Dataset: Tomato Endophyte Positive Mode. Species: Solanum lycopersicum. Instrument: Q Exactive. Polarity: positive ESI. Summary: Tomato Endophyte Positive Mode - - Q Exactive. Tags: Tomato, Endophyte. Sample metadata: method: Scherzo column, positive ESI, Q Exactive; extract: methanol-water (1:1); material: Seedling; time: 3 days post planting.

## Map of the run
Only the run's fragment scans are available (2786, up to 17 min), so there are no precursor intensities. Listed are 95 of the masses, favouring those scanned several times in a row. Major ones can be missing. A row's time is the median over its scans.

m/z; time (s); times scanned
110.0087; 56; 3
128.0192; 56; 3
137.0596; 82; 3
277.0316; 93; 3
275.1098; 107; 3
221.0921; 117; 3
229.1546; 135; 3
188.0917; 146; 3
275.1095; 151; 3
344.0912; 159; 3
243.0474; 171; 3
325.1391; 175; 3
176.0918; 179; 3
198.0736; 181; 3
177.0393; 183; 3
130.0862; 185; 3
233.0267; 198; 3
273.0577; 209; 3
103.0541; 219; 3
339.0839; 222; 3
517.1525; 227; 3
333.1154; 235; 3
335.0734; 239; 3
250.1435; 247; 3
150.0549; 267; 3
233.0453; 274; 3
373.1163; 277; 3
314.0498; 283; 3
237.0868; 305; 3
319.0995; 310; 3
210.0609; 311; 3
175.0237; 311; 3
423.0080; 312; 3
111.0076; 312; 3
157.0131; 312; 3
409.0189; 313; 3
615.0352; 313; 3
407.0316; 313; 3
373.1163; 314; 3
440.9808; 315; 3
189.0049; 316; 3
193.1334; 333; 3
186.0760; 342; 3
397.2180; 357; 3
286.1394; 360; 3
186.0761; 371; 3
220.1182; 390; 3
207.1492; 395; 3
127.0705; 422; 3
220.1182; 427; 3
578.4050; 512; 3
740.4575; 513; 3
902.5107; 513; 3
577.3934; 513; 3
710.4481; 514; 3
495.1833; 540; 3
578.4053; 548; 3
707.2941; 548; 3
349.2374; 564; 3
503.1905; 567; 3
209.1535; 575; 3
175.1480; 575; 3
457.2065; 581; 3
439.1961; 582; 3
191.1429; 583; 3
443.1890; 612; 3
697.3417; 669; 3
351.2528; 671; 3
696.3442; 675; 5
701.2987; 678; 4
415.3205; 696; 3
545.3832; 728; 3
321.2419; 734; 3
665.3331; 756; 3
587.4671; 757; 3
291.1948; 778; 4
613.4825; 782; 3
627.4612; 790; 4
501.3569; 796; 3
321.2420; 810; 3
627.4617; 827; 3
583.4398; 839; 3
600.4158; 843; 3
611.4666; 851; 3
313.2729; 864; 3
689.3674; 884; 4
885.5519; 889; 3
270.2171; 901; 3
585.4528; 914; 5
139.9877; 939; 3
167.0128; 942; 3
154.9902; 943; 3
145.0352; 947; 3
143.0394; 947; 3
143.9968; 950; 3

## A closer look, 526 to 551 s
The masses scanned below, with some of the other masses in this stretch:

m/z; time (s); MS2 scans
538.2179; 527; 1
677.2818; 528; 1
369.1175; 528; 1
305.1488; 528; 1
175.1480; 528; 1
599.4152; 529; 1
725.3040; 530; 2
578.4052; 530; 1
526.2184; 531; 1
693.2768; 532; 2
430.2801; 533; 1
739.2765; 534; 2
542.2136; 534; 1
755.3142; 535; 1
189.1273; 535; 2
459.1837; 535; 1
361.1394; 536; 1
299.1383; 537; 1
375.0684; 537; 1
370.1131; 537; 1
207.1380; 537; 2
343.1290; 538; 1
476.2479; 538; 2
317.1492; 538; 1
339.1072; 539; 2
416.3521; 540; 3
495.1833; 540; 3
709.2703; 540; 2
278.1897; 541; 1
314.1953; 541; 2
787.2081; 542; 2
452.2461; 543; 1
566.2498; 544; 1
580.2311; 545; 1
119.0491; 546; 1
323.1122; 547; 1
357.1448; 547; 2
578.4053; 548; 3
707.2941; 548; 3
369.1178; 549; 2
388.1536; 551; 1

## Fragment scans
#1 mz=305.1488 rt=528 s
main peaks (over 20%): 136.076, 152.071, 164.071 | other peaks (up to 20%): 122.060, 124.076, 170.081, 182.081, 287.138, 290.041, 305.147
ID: Composition C16H21N2O4+; not identified further. Likely class: Pyridines and derivatives.
Peak formulas, by exact mass: 124.076: C7H10NO+ (C9H11NO3 lost); 136.076: C8H10NO+ (C8H11NO3 lost); 152.071: C8H10NO2+ (C8H11NO2 lost); 164.071: C9H10NO2+ (C7H11NO2 lost); 170.081: C8H12NO3+ (C8H9NO lost); 182.081: C9H12NO3+ (C7H9NO lost); 287.138: C16H19N2O3+ (H2O lost); 305.147: C16H21N2O4+ precursor

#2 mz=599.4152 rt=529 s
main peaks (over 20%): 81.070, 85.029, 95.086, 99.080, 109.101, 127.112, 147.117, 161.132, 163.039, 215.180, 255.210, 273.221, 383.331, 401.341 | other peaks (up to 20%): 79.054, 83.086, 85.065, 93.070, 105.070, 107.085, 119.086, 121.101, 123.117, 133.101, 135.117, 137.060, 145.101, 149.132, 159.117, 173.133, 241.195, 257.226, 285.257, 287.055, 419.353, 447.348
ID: Likely formula C33H58O9 ([M+H]+, ion C33H59O9+). Likely class: Steroids and steroid derivatives.
Candidates for C33H58O9 [M+H]+, with the chance of each: CC(CCC(O)C(C)C1C(O)CC2C3CCC4CC(O)CCC4(C)C3CCC21C)COC1OC(CO)C(O)C(O)C1O (in silico): 0.12; something else: 0.88
Peak formulas, by exact mass: 79.054: C6H7+; 81.070: C6H9+; 83.086: C6H11+; 85.029: C4H5O2+; 85.065: C5H9O+; 93.070: C7H9+; 95.086: C7H11+; 99.080: C6H11O+; 105.070: C8H9+; 107.085: C8H11+; 109.101: C8H13+; 119.086: C9H11+; 121.101: C9H13+; 123.117: C9H15+; 127.112: C8H15O+; 133.101: C10H13+; 135.117: C10H15+; 137.060: C8H9O2+; 145.101: C11H13+; 147.117: C11H15+; 149.132: C11H17+; 159.117: C12H15+; 161.132: C12H17+; 163.039: C9H7O3+; 173.133: C13H17+; 215.180: C16H23+; 241.195: C18H25+; 255.210: C19H27+; 257.226: C19H29+; 273.221: C19H29O+; 285.257: C21H33+; 401.341: C27H45O2+ (C6H14O7 lost); 419.353: C27H47O3+ (C6H12O6 lost); 447.348: C28H47O4+ (C5H12O5 lost)

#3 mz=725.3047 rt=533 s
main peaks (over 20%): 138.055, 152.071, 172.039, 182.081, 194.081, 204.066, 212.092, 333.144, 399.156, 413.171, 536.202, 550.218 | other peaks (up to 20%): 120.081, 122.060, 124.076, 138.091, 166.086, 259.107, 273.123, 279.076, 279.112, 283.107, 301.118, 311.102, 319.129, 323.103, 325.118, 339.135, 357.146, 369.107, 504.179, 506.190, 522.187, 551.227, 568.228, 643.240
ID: Fragments with one fitting formula: 152.071 C8H10NO2+, 138.091 C8H12NO+, 138.055 C7H8NO2+, 124.076 C7H10NO+, 122.060 C7H8NO+, 120.081 C8H10N+. Formula: undetermined. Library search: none.

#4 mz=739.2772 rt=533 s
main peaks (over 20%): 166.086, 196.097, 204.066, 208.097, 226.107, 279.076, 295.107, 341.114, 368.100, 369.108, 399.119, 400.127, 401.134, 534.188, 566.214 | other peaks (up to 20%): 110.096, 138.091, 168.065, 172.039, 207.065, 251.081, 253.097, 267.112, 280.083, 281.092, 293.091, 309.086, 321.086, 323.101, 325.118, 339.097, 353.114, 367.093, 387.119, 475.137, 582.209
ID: Fragments with one fitting formula: 168.065 C8H10NO3+, 138.091 C8H12NO+, 110.096 C7H12N+. Formula: undetermined. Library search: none.

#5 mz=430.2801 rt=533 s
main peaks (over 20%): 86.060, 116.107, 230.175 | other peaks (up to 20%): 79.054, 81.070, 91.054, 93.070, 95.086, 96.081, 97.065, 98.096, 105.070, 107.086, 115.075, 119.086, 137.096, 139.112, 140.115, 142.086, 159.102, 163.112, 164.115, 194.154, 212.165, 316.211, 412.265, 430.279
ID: Composition C22H40NO7+; not identified further.
Peak formulas, by exact mass: 86.060: C4H8NO+; 95.086: C7H11+; 98.096: C6H12N+; 116.107: C6H14NO+; 119.086: C9H11+; 139.112: C9H15O+; 159.102: C8H15O3+; 212.165: C12H22NO2+; 230.175: C12H24NO3+; 316.211: C16H30NO5+ (C6H10O2 lost); 430.279: C22H40NO7+ precursor

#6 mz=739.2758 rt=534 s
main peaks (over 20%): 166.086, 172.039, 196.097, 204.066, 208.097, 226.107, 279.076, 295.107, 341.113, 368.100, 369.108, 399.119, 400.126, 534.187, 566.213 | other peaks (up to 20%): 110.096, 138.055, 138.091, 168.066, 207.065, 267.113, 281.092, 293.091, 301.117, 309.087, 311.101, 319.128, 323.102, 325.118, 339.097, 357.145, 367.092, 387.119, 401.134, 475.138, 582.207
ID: The ion is best explained as C22H51N4O21S+.
Peak formulas, by exact mass: 110.096: C7H12N+; 138.055: C7H8NO2+; 138.091: C8H12NO+; 166.086: C9H12NO2+; 168.066: C8H10NO3+; 196.097: C10H14NO3+; 204.066: C11H10NO3+; 207.065: C11H11O4+; 208.097: C11H14NO3+; 226.107: C11H16NO4+; 368.100: C13H22NO9S+; 400.126: C14H26NO10S+; 475.138: C10H27N4O17+; 534.187: C19H36NO14S+; 566.213: C20H40NO15S+; 582.207: C20H40NO16S+

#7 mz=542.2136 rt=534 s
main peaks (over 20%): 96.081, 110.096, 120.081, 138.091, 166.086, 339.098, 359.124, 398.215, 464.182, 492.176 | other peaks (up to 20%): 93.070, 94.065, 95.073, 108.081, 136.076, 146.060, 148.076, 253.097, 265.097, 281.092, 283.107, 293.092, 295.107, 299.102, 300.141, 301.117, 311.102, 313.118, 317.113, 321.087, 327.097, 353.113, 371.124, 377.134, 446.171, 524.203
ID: Likely formula C27H31N3O9 ([M+H]+, ion C27H32N3O9+).
Peak formulas, by exact mass: 93.070: C7H9+; 94.065: C6H8N+; 96.081: C6H10N+; 108.081: C7H10N+; 110.096: C7H12N+; 120.081: C8H10N+; 136.076: C8H10NO+; 138.091: C8H12NO+; 146.060: C9H8NO+; 148.076: C9H10NO+; 166.086: C9H12NO2+; 253.097: C15H13N2O2+; 265.097: C16H13N2O2+; 281.092: C16H13N2O3+; 283.107: C16H15N2O3+; 293.092: C17H13N2O3+; 295.107: C17H15N2O3+; 299.102: C16H15N2O4+; 301.117: C16H17N2O4+; 311.102: C17H15N2O4+; 313.118: C17H17N2O4+; 317.113: C16H17N2O5+; 321.087: C18H13N2O4+; 327.097: C17H15N2O5+; 339.098: C18H15N2O5+; 353.113: C19H17N2O5+ (C8H15NO4 lost); 359.124: C18H19N2O6+ (C9H13NO3 lost); 371.124: C19H19N2O6+ (C8H13NO3 lost); 377.134: C18H21N2O7+ (C9H11NO2 lost); 446.171: C25H24N3O5+; 464.182: C25H26N3O6+ (C2H6O3 lost); 492.176: C26H26N3O7+; 524.203: C27H30N3O8+ (H2O lost)

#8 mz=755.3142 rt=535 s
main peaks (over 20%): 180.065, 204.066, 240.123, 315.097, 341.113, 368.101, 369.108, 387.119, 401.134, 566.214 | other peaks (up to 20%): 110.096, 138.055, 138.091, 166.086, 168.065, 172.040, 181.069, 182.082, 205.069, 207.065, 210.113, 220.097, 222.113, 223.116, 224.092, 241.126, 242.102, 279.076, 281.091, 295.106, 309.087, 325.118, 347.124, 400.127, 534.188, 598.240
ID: Fragments with one fitting formula: 168.065 C8H10NO3+, 138.091 C8H12NO+, 138.055 C7H8NO2+, 110.096 C7H12N+. Formula: undetermined. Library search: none.

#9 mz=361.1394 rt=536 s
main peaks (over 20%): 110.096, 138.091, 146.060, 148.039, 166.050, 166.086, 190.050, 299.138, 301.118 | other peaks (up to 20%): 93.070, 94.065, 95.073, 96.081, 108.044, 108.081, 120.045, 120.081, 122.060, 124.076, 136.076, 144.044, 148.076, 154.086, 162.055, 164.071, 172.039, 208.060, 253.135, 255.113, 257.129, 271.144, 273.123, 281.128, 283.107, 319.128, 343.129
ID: Likely formula C18H20N2O6 ([M+H]+, ion C18H21N2O6+).
Peak formulas, by exact mass: 93.070: C7H9+; 94.065: C6H8N+; 96.081: C6H10N+; 108.081: C7H10N+; 110.096: C7H12N+; 120.081: C8H10N+; 124.076: C7H10NO+; 136.076: C8H10NO+; 138.091: C8H12NO+; 146.060: C9H8NO+; 148.039: C8H6NO2+; 148.076: C9H10NO+; 164.071: C9H10NO2+ (C9H11NO4 lost); 166.050: C8H8NO3+ (C10H13NO3 lost); 166.086: C9H12NO2+ (C9H9NO4 lost); 172.039: C10H6NO2+ (C8H15NO4 lost); 190.050: C10H8NO3+ (C8H13NO3 lost); 255.113: C15H15N2O2+ (C3H6O4 lost); 271.144: C16H19N2O2+ (C2H2O4 lost); 273.123: C15H17N2O3+ (C3H4O3 lost); 281.128: C17H17N2O2+ (CH4O4 lost); 283.107: C16H15N2O3+ (C2H6O3 lost); 299.138: C17H19N2O3+ (CH2O3 lost); 301.118: C16H17N2O4+ (C2H4O2 lost); 319.128: C16H19N2O5+ (C2H2O lost); 343.129: C18H19N2O5+ (H2O lost)

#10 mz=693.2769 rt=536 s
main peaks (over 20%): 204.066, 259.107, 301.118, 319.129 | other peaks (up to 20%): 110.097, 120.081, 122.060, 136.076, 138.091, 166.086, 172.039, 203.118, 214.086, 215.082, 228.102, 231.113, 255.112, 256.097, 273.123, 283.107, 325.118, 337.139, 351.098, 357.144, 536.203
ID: Likely formula C35H40N4O11 ([M+H]+, ion C35H41N4O11+).
Peak formulas, by exact mass: 166.086: C9H12NO2+; 172.039: C10H6NO2+; 204.066: C11H10NO3+; 214.086: C13H12NO2+; 255.112: C15H15N2O2+; 259.107: C14H15N2O3+; 273.123: C15H17N2O3+; 301.118: C16H17N2O4+; 319.129: C16H19N2O5+; 325.118: C18H17N2O4+; 337.139: C16H21N2O6+; 536.203: C28H30N3O8+ (C7H11NO3 lost)

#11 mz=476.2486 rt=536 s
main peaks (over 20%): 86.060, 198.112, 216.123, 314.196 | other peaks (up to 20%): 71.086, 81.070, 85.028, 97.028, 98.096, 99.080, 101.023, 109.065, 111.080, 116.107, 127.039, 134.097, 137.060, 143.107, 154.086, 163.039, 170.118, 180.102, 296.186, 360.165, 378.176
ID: Best ion formula, uncertain: C22H38NO10+.
Peak formulas, by exact mass: 71.086: C5H11+; 85.028: C4H5O2+; 86.060: C4H8NO+; 99.080: C6H11O+; 109.065: C7H9O+; 116.107: C6H14NO+; 137.060: C8H9O2+; 143.107: C8H15O2+; 154.086: C8H12NO2+; 170.118: C9H16NO2+; 198.112: C10H16NO3+; 216.123: C10H18NO4+; 314.196: C16H28NO5+ (C6H10O5 lost); 360.165: C16H26NO8+ (C6H12O2 lost); 378.176: C16H28NO9+ (C6H10O lost)

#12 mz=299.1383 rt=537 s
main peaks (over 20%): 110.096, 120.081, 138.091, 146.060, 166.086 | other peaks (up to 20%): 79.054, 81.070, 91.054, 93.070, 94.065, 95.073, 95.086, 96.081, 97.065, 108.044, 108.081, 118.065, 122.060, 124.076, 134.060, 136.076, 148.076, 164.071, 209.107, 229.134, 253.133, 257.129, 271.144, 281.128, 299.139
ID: Composition C17H19N2O3+; not identified further.
Peak formulas, by exact mass: 93.070: C7H9+; 94.065: C6H8N+; 96.081: C6H10N+; 108.044: C6H6NO+ (C11H13NO2 lost); 108.081: C7H10N+ (C10H9NO3 lost); 110.096: C7H12N+ (C10H7NO3 lost); 120.081: C8H10N+ (C9H9NO3 lost); 124.076: C7H10NO+ (C10H9NO2 lost); 134.060: C8H8NO+ (C9H11NO2 lost); 136.076: C8H10NO+ (C9H9NO2 lost); 138.091: C8H12NO+ (C9H7NO2 lost); 146.060: C9H8NO+ (C8H11NO2 lost); 148.076: C9H10NO+ (C8H9NO2 lost); 166.086: C9H12NO2+ (C8H7NO lost); 253.133: C16H17N2O+ (CH2O2 lost); 257.129: C15H17N2O2+ (C2H2O lost); 271.144: C16H19N2O2+ (CO lost); 281.128: C17H17N2O2+ (H2O lost); 299.139: C17H19N2O3+ precursor

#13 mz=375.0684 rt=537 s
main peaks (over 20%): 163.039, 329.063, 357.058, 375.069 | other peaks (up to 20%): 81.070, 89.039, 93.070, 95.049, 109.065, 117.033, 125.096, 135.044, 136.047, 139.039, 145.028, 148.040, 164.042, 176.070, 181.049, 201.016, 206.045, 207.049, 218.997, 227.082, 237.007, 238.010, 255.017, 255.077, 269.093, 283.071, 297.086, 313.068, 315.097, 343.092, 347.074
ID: Likely formula C16H16O9 ([M+Na]+, ion C16H16NaO9+).
Peak formulas, by exact mass: 89.039: C7H5+; 117.033: C8H5O+; 135.044: C8H7O2+; 145.028: C9H5O2+; 163.039: C9H7O3+; 201.016: C9H6NaO4+ (C7H10O5 lost); 313.068: C15H14NaO6+ (CH2O3 lost); 329.063: C15H14NaO7+ (CH2O2 lost); 357.058: C16H14NaO8+ (H2O lost); 375.069: C16H16NaO9+ precursor

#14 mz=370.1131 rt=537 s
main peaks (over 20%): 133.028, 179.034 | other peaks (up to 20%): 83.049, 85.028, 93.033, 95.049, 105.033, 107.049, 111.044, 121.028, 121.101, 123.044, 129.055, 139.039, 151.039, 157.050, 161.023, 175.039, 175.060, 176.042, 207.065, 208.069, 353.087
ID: Elutes with scan 13, and together they fit one molecule, C16H16O9, as [M+Na]+ there and [M+NH4]+ here. That would make the ion C16H20NO9+.
Peak formulas, by exact mass: 83.049: C5H7O+; 93.033: C6H5O+; 95.049: C6H7O+; 107.049: C7H7O+; 111.044: C6H7O2+; 123.044: C7H7O2+; 129.055: C6H9O3+; 133.028: C8H5O2+; 139.039: C7H7O3+; 151.039: C8H7O3+; 157.050: C7H9O4+; 161.023: C9H5O3+; 175.060: C7H11O5+ (C9H9NO4 lost); 179.034: C9H7O4+ (C7H13NO5 lost); 207.065: C11H11O4+ (C5H9NO5 lost)

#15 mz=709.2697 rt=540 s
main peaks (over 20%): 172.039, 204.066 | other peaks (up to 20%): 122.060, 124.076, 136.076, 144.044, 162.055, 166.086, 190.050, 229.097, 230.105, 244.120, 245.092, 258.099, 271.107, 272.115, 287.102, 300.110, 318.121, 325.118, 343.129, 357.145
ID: Best ion formula, uncertain: C35H41N4O12+.
Candidates for C35H40N4O12 [M+H]+, with the chance of each: COC(=O)C1C(=O)c2c([nH]c(Cc3[nH]c(C=O)c(C)c3CCO)c2C)C1c1[nH]c(CC2NC(=O)C(C(O)CO)=C2C(=O)O)c(C)c1CCC(=O)O (in silico): 0.12; something else: 0.88
Peak formulas, by exact mass: 172.039: C10H6NO2+; 190.050: C10H8NO3+; 204.066: C11H10NO3+; 325.118: C18H17N2O4+; 357.145: C19H21N2O5+

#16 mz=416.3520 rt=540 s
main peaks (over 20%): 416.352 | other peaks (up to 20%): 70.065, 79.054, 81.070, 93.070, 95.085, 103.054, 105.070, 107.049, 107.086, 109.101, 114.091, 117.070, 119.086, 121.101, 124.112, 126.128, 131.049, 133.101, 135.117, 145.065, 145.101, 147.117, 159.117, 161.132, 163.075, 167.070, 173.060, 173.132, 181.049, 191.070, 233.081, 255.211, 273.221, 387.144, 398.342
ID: [M+H]+ of C27H45NO2, probably Tomatidine, CC1CCC2(NC1)OC1CC3C4CCC5CC(O)CCC5(C)C4CCC3(C)C1C2C. Likely class: Steroids and steroid derivatives.
Candidates for C27H45NO2 [M+H]+, with the chance of each: Tomatidine, CC1CCC2(NC1)OC1CC3C4CCC5CC(O)CCC5(C)C4CCC3(C)C1C2C: 0.80; something else: 0.20
Peak formulas, by exact mass: 70.065: C4H8N+; 79.054: C6H7+; 81.070: C6H9+; 93.070: C7H9+; 95.085: C7H11+; 103.054: C8H7+; 105.070: C8H9+; 107.049: C7H7O+; 107.086: C8H11+; 109.101: C8H13+; 114.091: C6H12NO+; 117.070: C9H9+; 119.086: C9H11+; 121.101: C9H13+; 124.112: C8H14N+; 126.128: C8H16N+; 131.049: C9H7O+; 133.101: C10H13+; 135.117: C10H15+; 145.065: C10H9O+; 145.101: C11H13+; 147.117: C11H15+; 159.117: C12H15+; 161.132: C12H17+; 163.075: C10H11O2+; 173.060: C11H9O2+; 173.132: C13H17+; 255.211: C19H27+ (C8H19NO2 lost); 273.221: C19H29O+ (C8H17NO lost); 398.342: C27H44NO+ (H2O lost); 416.352: C27H46NO2+ precursor

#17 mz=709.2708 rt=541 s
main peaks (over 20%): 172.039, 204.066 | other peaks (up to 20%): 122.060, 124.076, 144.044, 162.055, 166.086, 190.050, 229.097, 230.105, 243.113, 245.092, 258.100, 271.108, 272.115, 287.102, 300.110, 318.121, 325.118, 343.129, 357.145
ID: Best ion formula, uncertain: C35H41N4O12+.
Candidates for C35H40N4O12 [M+H]+, with the chance of each: COC(=O)C1C(=O)c2c([nH]c(Cc3[nH]c(C=O)c(C)c3CCO)c2C)C1c1[nH]c(CC2NC(=O)C(C(O)CO)=C2C(=O)O)c(C)c1CCC(=O)O (in silico): 0.12; something else: 0.88
Peak formulas, by exact mass: 172.039: C10H6NO2+; 204.066: C11H10NO3+; 325.118: C18H17N2O4+; 357.145: C19H21N2O5+

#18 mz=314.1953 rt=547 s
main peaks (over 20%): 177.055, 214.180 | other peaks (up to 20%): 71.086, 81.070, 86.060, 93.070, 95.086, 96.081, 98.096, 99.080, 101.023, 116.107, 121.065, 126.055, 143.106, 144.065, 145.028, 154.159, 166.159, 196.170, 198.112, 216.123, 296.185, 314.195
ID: Best ion formula, uncertain: C16H28NO5+. This scan alone may not settle the call.
Peak formulas, by exact mass: 71.086: C5H11+; 86.060: C4H8NO+; 101.023: C4H5O3+; 116.107: C6H14NO+ (C10H14O4 lost); 121.065: C8H9O+ (C8H19NO4 lost); 126.055: C6H8NO2+ (C10H20O3 lost); 144.065: C6H10NO3+ (C10H18O2 lost); 145.028: C9H5O2+; 196.170: C12H22NO+ (C4H6O4 lost); 198.112: C10H16NO3+ (C6H12O2 lost); 214.180: C12H24NO2+ (C4H4O3 lost); 216.123: C10H18NO4+ (C6H10O lost); 296.185: C16H26NO4+ (H2O lost); 314.195: C16H28NO5+ precursor

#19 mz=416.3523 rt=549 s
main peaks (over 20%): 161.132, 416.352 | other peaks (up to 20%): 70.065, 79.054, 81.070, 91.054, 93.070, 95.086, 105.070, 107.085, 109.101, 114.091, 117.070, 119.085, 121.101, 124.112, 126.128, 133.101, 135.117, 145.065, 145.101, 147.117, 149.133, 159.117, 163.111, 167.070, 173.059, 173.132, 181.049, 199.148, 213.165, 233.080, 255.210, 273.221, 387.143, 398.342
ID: [M+H]+ of C27H45NO2, probably Tomatidine, CC1CCC2(NC1)OC1CC3C4CCC5CC(O)CCC5(C)C4CCC3(C)C1C2C. Likely class: Steroids and steroid derivatives.
Candidates for C27H45NO2 [M+H]+, with the chance of each: Tomatidine, CC1CCC2(NC1)OC1CC3C4CCC5CC(O)CCC5(C)C4CCC3(C)C1C2C: 0.81; something else: 0.19
Peak formulas, by exact mass: 70.065: C4H8N+; 79.054: C6H7+; 81.070: C6H9+; 91.054: C7H7+; 93.070: C7H9+; 95.086: C7H11+; 105.070: C8H9+; 107.085: C8H11+; 109.101: C8H13+; 114.091: C6H12NO+; 117.070: C9H9+; 119.085: C9H11+; 121.101: C9H13+; 124.112: C8H14N+; 126.128: C8H16N+; 133.101: C10H13+; 135.117: C10H15+; 145.065: C10H9O+; 145.101: C11H13+; 147.117: C11H15+; 149.133: C11H17+; 159.117: C12H15+; 161.132: C12H17+; 163.111: C11H15O+; 173.059: C11H9O2+; 173.132: C13H17+; 199.148: C15H19+; 213.165: C16H21+; 255.210: C19H27+ (C8H19NO2 lost); 273.221: C19H29O+ (C8H17NO lost); 398.342: C27H44NO+ (H2O lost); 416.352: C27H46NO2+ precursor

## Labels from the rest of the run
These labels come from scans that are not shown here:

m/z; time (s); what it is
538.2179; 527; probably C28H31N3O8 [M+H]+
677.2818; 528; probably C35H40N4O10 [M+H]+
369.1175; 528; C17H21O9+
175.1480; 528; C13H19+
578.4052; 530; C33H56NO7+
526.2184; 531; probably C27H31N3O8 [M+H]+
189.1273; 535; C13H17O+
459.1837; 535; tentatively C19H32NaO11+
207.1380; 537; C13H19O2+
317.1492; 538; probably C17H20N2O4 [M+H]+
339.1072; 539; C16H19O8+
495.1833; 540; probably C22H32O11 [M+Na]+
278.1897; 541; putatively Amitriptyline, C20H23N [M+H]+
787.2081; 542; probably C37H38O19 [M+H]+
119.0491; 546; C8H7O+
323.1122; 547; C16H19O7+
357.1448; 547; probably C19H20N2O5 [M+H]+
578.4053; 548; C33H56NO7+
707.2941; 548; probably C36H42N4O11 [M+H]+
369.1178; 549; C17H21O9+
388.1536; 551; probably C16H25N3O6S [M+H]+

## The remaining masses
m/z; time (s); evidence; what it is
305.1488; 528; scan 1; C16H21N2O4+
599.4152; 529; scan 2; probably C33H58O9 [M+H]+
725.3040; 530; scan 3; unknown
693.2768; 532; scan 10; probably C35H40N4O11 [M+H]+
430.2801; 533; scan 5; C22H40NO7+
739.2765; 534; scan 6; C22H51N4O21S+
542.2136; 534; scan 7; probably C27H31N3O9 [M+H]+
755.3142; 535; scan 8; unknown
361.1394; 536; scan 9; probably C18H20N2O6 [M+H]+
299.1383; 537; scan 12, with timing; probably [M+H-H2O]+ of the molecule that gives 317.1492 (C17H20N2O4)
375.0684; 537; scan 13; probably C16H16O9 [M+Na]+
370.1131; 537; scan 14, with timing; probably [M+NH4]+ of the molecule that gives 375.0684 (C16H16O9)
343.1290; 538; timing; probably [M+H-H2O]+ of the molecule that gives 361.1394 (C18H20N2O6)
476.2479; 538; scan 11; tentatively C22H38NO10+
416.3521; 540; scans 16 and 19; likely Tomatidine, C27H45NO2 [M+H]+
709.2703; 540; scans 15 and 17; tentatively C35H41N4O12+
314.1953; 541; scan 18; tentatively C16H28NO5+
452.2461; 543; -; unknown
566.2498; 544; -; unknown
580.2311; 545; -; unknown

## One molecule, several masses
- At 536 s, 2 masses probably come from one molecule, C18H20N2O6: 361.1394 [M+H]+ and 343.1290 [M+H-H2O]+.
- At 537 s, 2 masses probably come from one molecule, C16H16O9: 375.0684 [M+Na]+ and 370.1131 [M+NH4]+.
- At 538 s, 2 masses probably come from one molecule, C17H20N2O4: 317.1492 [M+H]+ and 299.1383 [M+H-H2O]+.